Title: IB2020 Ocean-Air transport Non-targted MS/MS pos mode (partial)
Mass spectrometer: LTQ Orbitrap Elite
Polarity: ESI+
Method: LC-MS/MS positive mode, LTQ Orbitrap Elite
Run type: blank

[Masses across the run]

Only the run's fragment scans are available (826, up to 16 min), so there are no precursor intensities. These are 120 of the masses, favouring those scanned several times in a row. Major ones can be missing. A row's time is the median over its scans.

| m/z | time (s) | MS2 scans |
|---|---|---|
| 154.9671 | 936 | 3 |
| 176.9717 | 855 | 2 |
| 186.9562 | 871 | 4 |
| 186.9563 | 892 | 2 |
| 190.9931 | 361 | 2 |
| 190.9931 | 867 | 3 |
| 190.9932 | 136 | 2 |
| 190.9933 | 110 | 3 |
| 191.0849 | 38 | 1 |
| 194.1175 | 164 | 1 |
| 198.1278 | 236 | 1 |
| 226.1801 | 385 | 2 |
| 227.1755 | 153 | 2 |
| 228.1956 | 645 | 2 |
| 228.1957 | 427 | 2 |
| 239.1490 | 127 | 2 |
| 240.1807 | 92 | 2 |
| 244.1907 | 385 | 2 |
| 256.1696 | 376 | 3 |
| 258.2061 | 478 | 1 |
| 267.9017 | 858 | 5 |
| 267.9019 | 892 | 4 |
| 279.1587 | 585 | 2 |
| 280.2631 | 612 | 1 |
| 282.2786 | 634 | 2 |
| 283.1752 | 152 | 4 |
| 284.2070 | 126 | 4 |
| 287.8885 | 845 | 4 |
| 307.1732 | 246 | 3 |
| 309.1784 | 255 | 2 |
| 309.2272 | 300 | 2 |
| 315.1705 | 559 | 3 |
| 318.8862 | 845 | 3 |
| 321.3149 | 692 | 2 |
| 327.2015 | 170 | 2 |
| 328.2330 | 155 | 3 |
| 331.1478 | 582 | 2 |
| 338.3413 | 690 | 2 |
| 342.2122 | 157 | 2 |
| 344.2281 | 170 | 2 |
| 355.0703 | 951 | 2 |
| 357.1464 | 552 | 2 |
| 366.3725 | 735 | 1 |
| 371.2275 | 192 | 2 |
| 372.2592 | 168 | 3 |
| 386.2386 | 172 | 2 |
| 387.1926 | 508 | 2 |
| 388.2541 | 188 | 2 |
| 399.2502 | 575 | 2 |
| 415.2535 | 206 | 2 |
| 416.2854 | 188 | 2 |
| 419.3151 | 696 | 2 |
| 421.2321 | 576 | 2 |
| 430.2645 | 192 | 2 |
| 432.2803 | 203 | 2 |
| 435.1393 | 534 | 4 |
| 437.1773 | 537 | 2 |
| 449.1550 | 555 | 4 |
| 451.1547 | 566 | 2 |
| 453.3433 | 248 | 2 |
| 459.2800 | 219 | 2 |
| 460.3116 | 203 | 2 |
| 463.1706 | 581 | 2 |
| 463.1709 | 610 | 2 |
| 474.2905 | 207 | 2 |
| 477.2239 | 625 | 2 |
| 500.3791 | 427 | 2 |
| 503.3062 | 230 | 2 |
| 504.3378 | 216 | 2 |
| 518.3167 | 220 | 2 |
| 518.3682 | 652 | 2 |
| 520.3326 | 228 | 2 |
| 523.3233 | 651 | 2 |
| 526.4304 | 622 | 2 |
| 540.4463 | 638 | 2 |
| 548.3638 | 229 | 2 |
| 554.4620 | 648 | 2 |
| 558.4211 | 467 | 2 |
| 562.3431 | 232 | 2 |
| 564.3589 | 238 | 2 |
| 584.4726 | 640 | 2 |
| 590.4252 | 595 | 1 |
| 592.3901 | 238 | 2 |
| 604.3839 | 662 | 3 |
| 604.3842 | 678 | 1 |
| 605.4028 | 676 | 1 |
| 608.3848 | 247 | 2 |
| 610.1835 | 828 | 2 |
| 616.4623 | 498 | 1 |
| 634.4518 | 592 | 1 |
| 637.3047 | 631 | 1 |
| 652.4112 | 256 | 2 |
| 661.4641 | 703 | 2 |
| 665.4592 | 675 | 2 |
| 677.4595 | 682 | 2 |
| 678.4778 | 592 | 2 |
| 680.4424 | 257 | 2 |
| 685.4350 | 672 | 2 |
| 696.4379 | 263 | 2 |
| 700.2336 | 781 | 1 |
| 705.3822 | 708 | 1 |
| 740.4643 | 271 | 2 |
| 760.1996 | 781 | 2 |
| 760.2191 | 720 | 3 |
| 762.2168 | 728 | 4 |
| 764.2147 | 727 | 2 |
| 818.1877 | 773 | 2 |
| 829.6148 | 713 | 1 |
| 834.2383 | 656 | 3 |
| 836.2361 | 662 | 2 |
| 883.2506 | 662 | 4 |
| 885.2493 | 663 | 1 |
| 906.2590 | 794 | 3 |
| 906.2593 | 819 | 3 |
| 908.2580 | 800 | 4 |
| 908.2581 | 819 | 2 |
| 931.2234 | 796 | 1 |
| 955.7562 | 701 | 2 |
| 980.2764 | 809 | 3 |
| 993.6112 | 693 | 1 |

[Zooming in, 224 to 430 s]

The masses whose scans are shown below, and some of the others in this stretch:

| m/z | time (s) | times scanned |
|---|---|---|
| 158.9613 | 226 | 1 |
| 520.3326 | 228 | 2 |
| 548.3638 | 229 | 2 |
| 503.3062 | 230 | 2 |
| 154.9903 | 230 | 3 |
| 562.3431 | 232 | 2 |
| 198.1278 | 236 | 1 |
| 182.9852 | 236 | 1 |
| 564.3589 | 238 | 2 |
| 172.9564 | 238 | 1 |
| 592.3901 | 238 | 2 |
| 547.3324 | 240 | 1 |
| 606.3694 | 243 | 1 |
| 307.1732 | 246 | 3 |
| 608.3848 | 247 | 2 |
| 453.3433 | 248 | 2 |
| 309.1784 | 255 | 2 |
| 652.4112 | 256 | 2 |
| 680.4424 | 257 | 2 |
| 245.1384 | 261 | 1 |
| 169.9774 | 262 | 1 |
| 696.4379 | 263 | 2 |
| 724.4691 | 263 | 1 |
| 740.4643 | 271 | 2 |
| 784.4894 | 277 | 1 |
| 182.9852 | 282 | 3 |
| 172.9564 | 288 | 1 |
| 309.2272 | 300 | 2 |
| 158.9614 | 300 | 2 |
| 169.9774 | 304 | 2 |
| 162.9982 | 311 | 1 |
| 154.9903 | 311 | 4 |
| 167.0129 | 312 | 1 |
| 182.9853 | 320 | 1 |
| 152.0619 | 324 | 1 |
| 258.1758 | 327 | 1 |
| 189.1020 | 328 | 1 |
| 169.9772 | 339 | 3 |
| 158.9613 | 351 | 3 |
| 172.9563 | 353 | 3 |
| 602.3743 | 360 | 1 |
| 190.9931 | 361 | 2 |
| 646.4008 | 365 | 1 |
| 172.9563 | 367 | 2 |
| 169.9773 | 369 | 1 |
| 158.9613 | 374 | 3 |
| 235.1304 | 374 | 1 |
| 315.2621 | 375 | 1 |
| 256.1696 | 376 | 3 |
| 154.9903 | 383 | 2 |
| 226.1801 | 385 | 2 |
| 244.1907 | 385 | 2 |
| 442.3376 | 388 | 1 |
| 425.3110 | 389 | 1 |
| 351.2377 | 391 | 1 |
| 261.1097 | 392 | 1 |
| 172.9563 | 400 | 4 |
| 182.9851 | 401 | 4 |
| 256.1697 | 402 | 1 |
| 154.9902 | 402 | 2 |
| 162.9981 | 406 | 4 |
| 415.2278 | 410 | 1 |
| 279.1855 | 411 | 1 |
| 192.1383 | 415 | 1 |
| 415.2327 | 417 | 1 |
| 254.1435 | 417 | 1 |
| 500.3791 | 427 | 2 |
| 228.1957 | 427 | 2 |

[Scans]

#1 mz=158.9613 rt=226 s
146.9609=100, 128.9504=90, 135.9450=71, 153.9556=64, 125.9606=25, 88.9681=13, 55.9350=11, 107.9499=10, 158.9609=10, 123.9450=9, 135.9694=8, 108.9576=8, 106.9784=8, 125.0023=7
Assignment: Likely salt cluster ion.

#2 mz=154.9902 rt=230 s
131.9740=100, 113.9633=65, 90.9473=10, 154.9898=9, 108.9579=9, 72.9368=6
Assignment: Likely inorganic or metal-containing ion.

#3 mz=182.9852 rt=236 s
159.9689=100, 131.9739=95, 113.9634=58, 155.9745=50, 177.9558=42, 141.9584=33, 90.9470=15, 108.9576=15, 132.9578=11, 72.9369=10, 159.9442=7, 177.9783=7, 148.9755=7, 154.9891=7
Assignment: Likely inorganic or metal-containing ion.

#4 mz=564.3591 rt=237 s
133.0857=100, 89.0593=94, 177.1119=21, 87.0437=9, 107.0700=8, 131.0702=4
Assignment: C24H50O13, [M+NH4]+: dodecaethylene glycol or an isomer (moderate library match). OCCOCCOCCOCCOCCOCCOCCOCCOCCOCCOCCOCCO.
Peaks: m/z 87.0437 C4H7O2+; m/z 89.0593 C4H9O2+; m/z 131.0702 C6H11O3+; m/z 133.0857 C6H13O3+; m/z 177.1119 C8H17O4+

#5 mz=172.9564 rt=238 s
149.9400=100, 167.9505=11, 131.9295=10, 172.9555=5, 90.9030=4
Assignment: Likely inorganic or metal-containing ion.

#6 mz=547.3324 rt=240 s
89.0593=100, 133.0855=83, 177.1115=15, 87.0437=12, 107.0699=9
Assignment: Comes out with scan 4, and the two masses fit one molecule, C24H50O13, as [M+NH4]+ there and [M+H]+ here. Likely dodecaethylene glycol, OCCOCCOCCOCCOCCOCCOCCOCCOCCOCCOCCOCCO (C24H50O13, [M+H]+). Likely class: Organooxygen compounds.
Structure candidates for C24H50O13 [M+H]+, most likely first: 0.84 dodecaethylene glycol, OCCOCCOCCOCCOCCOCCOCCOCCOCCOCCOCCOCCO; 0.16 not listed
Peaks: m/z 87.0437 C4H7O2+; m/z 89.0593 C4H9O2+ (*CCOCCO); m/z 107.0699 C4H11O3+ (*OCCOCCO); m/z 133.0855 C6H13O3+ (*CCOCCOCCO); m/z 177.1115 C8H17O4+ (*CCOCCOCCOCCO)

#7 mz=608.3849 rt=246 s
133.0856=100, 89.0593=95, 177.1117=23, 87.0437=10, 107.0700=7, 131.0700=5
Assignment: Formula C26H54O14, ion [M+NH4]+. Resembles HO-PEG13-OH (OCCOCCOCCOCCOCCOCCOCCOCCOCCOCCOCCOCCOCCO) but not peak for peak; possibly an isomer.
Peaks: m/z 87.0437 C4H7O2+; m/z 89.0593 C4H9O2+; m/z 133.0856 C6H13O3+; m/z 177.1117 C8H17O4+

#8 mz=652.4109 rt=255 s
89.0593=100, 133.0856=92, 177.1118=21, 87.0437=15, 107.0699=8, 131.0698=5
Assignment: Tentative: HO-PEG14-OH (C28H58O15, [M+NH4]+), O(CCOCCOCCOCCOCCOCCO)CCOCCOCCOCCOCCOCCOCCOCCO, or a close isomer.
Peaks: m/z 87.0437 C4H7O2+; m/z 89.0593 C4H9O2+; m/z 131.0698 C6H11O3+; m/z 133.0856 C6H13O3+; m/z 177.1118 C8H17O4+

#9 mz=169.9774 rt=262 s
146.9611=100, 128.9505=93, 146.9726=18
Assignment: Likely inorganic or metal-containing ion. A better scan would help confirm this.

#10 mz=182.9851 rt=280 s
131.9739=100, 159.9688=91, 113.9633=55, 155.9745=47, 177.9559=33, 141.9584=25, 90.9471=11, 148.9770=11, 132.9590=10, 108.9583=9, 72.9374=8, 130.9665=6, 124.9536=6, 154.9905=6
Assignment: Likely inorganic or metal-containing ion.

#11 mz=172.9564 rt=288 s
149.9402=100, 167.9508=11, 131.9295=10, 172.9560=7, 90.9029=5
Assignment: Likely inorganic or metal-containing ion.

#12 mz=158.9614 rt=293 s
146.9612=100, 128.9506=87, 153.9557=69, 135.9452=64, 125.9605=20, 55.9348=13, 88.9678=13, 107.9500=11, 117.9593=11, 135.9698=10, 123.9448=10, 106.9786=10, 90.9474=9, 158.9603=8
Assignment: Likely salt cluster ion.

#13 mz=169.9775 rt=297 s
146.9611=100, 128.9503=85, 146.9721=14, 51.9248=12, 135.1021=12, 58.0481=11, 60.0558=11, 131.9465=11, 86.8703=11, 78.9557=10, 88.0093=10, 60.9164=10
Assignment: Likely inorganic or metal-containing ion. A better scan would help confirm this.

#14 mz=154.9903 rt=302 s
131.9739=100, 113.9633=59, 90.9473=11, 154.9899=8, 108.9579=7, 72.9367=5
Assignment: Likely inorganic or metal-containing ion.

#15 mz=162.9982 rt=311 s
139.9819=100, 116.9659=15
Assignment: Likely inorganic or metal-containing ion.

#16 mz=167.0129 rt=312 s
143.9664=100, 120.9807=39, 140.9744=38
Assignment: Likely inorganic or metal-containing ion. A better scan would help confirm this.

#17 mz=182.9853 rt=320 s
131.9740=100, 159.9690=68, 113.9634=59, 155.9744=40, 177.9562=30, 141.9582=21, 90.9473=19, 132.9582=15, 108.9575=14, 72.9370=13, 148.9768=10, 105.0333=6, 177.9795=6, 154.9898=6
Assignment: Likely inorganic or metal-containing ion.

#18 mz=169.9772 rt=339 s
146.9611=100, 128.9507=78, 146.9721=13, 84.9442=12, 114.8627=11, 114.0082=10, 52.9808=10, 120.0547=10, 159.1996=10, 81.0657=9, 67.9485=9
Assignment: Likely inorganic or metal-containing ion. A better scan would help confirm this.

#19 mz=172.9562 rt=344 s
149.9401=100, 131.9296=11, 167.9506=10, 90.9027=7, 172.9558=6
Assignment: Likely inorganic or metal-containing ion.

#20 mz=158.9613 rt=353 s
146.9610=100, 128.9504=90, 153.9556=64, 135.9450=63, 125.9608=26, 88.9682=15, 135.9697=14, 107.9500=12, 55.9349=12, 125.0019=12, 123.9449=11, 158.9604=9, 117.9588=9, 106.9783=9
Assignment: Likely salt cluster ion.

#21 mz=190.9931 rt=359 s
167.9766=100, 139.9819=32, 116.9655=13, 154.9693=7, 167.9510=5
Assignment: Likely inorganic or metal-containing ion.

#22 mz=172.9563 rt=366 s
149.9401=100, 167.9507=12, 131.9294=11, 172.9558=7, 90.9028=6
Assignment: Likely inorganic or metal-containing ion.

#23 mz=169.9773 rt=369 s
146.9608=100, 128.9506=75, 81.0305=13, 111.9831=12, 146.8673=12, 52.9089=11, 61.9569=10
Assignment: Likely inorganic or metal-containing ion. A better scan would help confirm this.

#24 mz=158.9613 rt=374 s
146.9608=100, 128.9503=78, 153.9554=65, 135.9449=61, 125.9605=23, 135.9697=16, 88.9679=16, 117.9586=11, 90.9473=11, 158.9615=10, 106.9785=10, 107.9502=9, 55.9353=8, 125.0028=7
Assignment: Likely salt cluster ion.

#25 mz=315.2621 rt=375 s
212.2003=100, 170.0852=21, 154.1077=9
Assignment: Ion formula probably C17H35N2O3+. A better scan would help confirm this.
Peaks: m/z 212.2003 C13H26NO+

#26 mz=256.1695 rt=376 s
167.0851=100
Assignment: Ion formula C17H22NO+; adduct and structure open.
Peaks: m/z 167.0851 C13H11+ (C4H11NO lost)

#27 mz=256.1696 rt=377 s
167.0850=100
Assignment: Ion formula C17H22NO+; adduct and structure open.
Peaks: m/z 167.0850 C13H11+ (C4H11NO lost)

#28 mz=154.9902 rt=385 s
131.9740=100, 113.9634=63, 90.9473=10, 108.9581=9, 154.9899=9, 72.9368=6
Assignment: Likely inorganic or metal-containing ion.

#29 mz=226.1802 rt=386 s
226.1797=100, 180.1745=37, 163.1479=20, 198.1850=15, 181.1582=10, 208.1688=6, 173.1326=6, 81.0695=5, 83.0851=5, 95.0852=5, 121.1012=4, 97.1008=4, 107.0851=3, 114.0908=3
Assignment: Ion formula C13H24NO2+; adduct and structure open.
Peaks: m/z 81.0695 C6H9+; m/z 83.0851 C6H11+; m/z 95.0852 C7H11+; m/z 97.1008 C7H13+; m/z 107.0851 C8H11+; m/z 114.0908 C6H12NO+; m/z 121.1012 C9H13+; m/z 163.1479 C12H19+ (CH5NO2 lost); m/z 173.1326 C13H17+ (2 H2O + NH3 lost); m/z 180.1745 C12H22N+ (CH2O2 lost); m/z 181.1582 C12H21O+ (CH3NO lost); m/z 198.1850 C12H24NO+ (CO lost); m/z 208.1688 C13H22NO+ (H2O lost); m/z 226.1797 C13H24NO2+ (precursor)

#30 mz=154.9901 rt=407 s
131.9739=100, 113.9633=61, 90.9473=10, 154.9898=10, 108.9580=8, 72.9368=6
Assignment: Likely inorganic or metal-containing ion.

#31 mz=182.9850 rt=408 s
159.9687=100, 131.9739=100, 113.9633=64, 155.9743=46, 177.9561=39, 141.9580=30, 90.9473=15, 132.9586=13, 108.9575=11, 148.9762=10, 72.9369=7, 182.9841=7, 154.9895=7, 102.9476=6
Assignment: Likely inorganic or metal-containing ion.

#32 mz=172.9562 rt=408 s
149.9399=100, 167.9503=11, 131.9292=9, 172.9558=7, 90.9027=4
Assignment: Likely inorganic or metal-containing ion.

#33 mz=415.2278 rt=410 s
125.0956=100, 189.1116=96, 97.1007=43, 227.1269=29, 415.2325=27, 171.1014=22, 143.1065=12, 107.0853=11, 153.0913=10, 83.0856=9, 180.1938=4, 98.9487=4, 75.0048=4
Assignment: Candidate ion formulas, none certain: C16H35N2O10+, score 0.13. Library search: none.

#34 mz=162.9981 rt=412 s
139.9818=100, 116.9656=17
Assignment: Likely inorganic or metal-containing ion. A better scan would help confirm this.

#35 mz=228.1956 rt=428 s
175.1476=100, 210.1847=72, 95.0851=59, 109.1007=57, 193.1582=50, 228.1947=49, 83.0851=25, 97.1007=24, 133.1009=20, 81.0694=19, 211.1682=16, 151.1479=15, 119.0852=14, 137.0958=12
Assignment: Ion formula C13H26NO2+; adduct and structure open.
Peaks: m/z 81.0694 C6H9+; m/z 83.0851 C6H11+; m/z 95.0851 C7H11+; m/z 97.1007 C7H13+; m/z 109.1007 C8H13+; m/z 119.0852 C9H11+; m/z 133.1009 C10H13+; m/z 151.1479 C11H19+ (C2H7NO2 lost); m/z 175.1476 C13H19+ (2 H2O + NH3 lost); m/z 193.1582 C13H21O+ (H2O + NH3 lost); m/z 210.1847 C13H24NO+ (H2O lost); m/z 211.1682 C13H23O2+ (NH3 lost); m/z 228.1947 C13H26NO2+ (precursor)

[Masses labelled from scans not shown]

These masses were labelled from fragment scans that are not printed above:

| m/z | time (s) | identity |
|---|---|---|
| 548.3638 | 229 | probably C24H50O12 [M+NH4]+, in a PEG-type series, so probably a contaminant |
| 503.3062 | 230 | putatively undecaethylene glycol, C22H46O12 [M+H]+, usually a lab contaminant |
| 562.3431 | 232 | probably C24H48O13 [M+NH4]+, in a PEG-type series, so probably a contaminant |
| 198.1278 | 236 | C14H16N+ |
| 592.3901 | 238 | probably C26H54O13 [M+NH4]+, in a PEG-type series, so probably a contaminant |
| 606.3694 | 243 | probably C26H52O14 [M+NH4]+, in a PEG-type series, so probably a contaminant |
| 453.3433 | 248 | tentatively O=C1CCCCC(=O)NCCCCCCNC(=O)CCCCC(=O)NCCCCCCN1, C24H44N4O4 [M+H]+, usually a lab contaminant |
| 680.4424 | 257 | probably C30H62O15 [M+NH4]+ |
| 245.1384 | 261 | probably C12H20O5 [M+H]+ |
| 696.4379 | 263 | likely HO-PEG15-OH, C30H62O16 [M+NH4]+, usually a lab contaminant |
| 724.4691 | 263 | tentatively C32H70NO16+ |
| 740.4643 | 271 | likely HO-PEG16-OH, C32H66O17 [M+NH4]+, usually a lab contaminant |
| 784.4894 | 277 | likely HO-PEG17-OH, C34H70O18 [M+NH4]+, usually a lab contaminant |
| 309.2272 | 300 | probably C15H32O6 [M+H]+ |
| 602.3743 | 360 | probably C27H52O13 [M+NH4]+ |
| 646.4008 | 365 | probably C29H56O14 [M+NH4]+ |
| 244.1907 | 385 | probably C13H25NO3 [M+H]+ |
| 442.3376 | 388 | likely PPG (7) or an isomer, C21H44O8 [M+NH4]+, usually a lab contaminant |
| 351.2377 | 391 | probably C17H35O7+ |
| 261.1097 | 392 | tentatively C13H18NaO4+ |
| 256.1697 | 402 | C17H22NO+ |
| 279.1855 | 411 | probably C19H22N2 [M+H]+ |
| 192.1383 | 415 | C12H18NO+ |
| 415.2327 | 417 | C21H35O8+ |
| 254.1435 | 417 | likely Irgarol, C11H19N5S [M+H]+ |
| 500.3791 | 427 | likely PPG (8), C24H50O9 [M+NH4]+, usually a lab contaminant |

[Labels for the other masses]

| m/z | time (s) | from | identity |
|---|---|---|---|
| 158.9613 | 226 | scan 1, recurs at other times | probably a salt cluster ion (perhaps background, or a peak's tail) |
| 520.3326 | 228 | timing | probably [M+NH4]+ of the molecule that gives 503.3062 (putatively undecaethylene glycol), usually a lab contaminant |
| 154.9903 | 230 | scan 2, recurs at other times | probably an inorganic or metal-containing ion (perhaps background, or a peak's tail) |
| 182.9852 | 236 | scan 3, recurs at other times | probably an inorganic or metal-containing ion (perhaps background, or a peak's tail) |
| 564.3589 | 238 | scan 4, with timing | probably [M+NH4]+ of the molecule that gives 547.3324 (likely dodecaethylene glycol), usually a lab contaminant |
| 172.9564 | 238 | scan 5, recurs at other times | probably an inorganic or metal-containing ion (perhaps background, or a peak's tail) |
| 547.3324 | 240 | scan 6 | likely dodecaethylene glycol, C24H50O13 [M+H]+, usually a lab contaminant |
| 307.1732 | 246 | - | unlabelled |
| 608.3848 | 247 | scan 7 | tentatively HO-PEG13-OH or an isomer, C26H54O14 [M+NH4]+, usually a lab contaminant |
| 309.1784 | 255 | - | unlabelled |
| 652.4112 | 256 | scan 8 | tentatively HO-PEG14-OH or an isomer, C28H58O15 [M+NH4]+, usually a lab contaminant |
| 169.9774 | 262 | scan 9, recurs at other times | probably an inorganic or metal-containing ion (perhaps background, or a peak's tail) |
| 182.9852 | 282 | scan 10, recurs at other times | probably an inorganic or metal-containing ion (perhaps background, or a peak's tail) |
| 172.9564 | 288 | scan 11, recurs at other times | probably an inorganic or metal-containing ion (perhaps background, or a peak's tail) |
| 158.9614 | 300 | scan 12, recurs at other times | probably a salt cluster ion (perhaps background, or a peak's tail) |
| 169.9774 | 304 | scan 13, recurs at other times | probably an inorganic or metal-containing ion (perhaps background, or a peak's tail) |
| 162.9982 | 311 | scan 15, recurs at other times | probably an inorganic or metal-containing ion (perhaps background, or a peak's tail) |
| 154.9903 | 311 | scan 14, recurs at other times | probably an inorganic or metal-containing ion (perhaps background, or a peak's tail) |
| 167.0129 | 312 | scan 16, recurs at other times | probably an inorganic or metal-containing ion (perhaps background, or a peak's tail) |
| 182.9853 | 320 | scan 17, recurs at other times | probably an inorganic or metal-containing ion (perhaps background, or a peak's tail) |
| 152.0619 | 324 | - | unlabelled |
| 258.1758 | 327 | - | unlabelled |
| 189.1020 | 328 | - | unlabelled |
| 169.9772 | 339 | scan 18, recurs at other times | probably an inorganic or metal-containing ion (perhaps background, or a peak's tail) |
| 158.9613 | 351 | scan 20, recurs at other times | probably a salt cluster ion (perhaps background, or a peak's tail) |
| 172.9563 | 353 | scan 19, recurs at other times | probably an inorganic or metal-containing ion (perhaps background, or a peak's tail) |
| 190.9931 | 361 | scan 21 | probably an inorganic or metal-containing ion |
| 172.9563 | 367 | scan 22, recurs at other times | probably an inorganic or metal-containing ion (perhaps background, or a peak's tail) |
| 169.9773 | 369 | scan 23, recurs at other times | probably an inorganic or metal-containing ion (perhaps background, or a peak's tail) |
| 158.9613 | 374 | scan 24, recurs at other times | probably a salt cluster ion (perhaps background, or a peak's tail) |
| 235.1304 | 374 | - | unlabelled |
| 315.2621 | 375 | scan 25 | tentatively C17H35N2O3+ |
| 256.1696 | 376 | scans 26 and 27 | C17H22NO+ |
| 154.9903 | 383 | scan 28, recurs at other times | probably an inorganic or metal-containing ion (perhaps background, or a peak's tail) |
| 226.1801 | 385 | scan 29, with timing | probably [M+H-H2O]+ of the molecule that gives 244.1907 (C13H25NO3) |
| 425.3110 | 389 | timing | probably [M+H]+ of the molecule that gives 442.3376 (likely PPG (7) or an isomer), usually a lab contaminant |
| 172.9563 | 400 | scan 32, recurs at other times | probably an inorganic or metal-containing ion (perhaps background, or a peak's tail) |
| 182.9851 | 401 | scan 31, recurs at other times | probably an inorganic or metal-containing ion (perhaps background, or a peak's tail) |
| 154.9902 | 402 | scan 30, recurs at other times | probably an inorganic or metal-containing ion (perhaps background, or a peak's tail) |
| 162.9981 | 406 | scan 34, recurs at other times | probably an inorganic or metal-containing ion (perhaps background, or a peak's tail) |
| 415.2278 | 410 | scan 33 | unlabelled |
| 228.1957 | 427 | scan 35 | C13H26NO2+ |

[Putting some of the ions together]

- At 230 s, 2 masses probably come from one molecule, putatively undecaethylene glycol (C22H46O12), usually a lab contaminant: 503.3062 [M+H]+ and 520.3326 [M+NH4]+.
- At 240 s, 2 masses probably come from one molecule, likely dodecaethylene glycol (C24H50O13), usually a lab contaminant: 547.3324 [M+H]+ and 564.3589 [M+NH4]+.
- At 385 s, 2 masses probably come from one molecule, C13H25NO3: 244.1907 [M+H]+ and 226.1801 [M+H-H2O]+.
- At 388 s, 2 masses probably come from one molecule, likely PPG (7) or an isomer (C21H44O8), usually a lab contaminant: 442.3376 [M+NH4]+ and 425.3110 [M+H]+.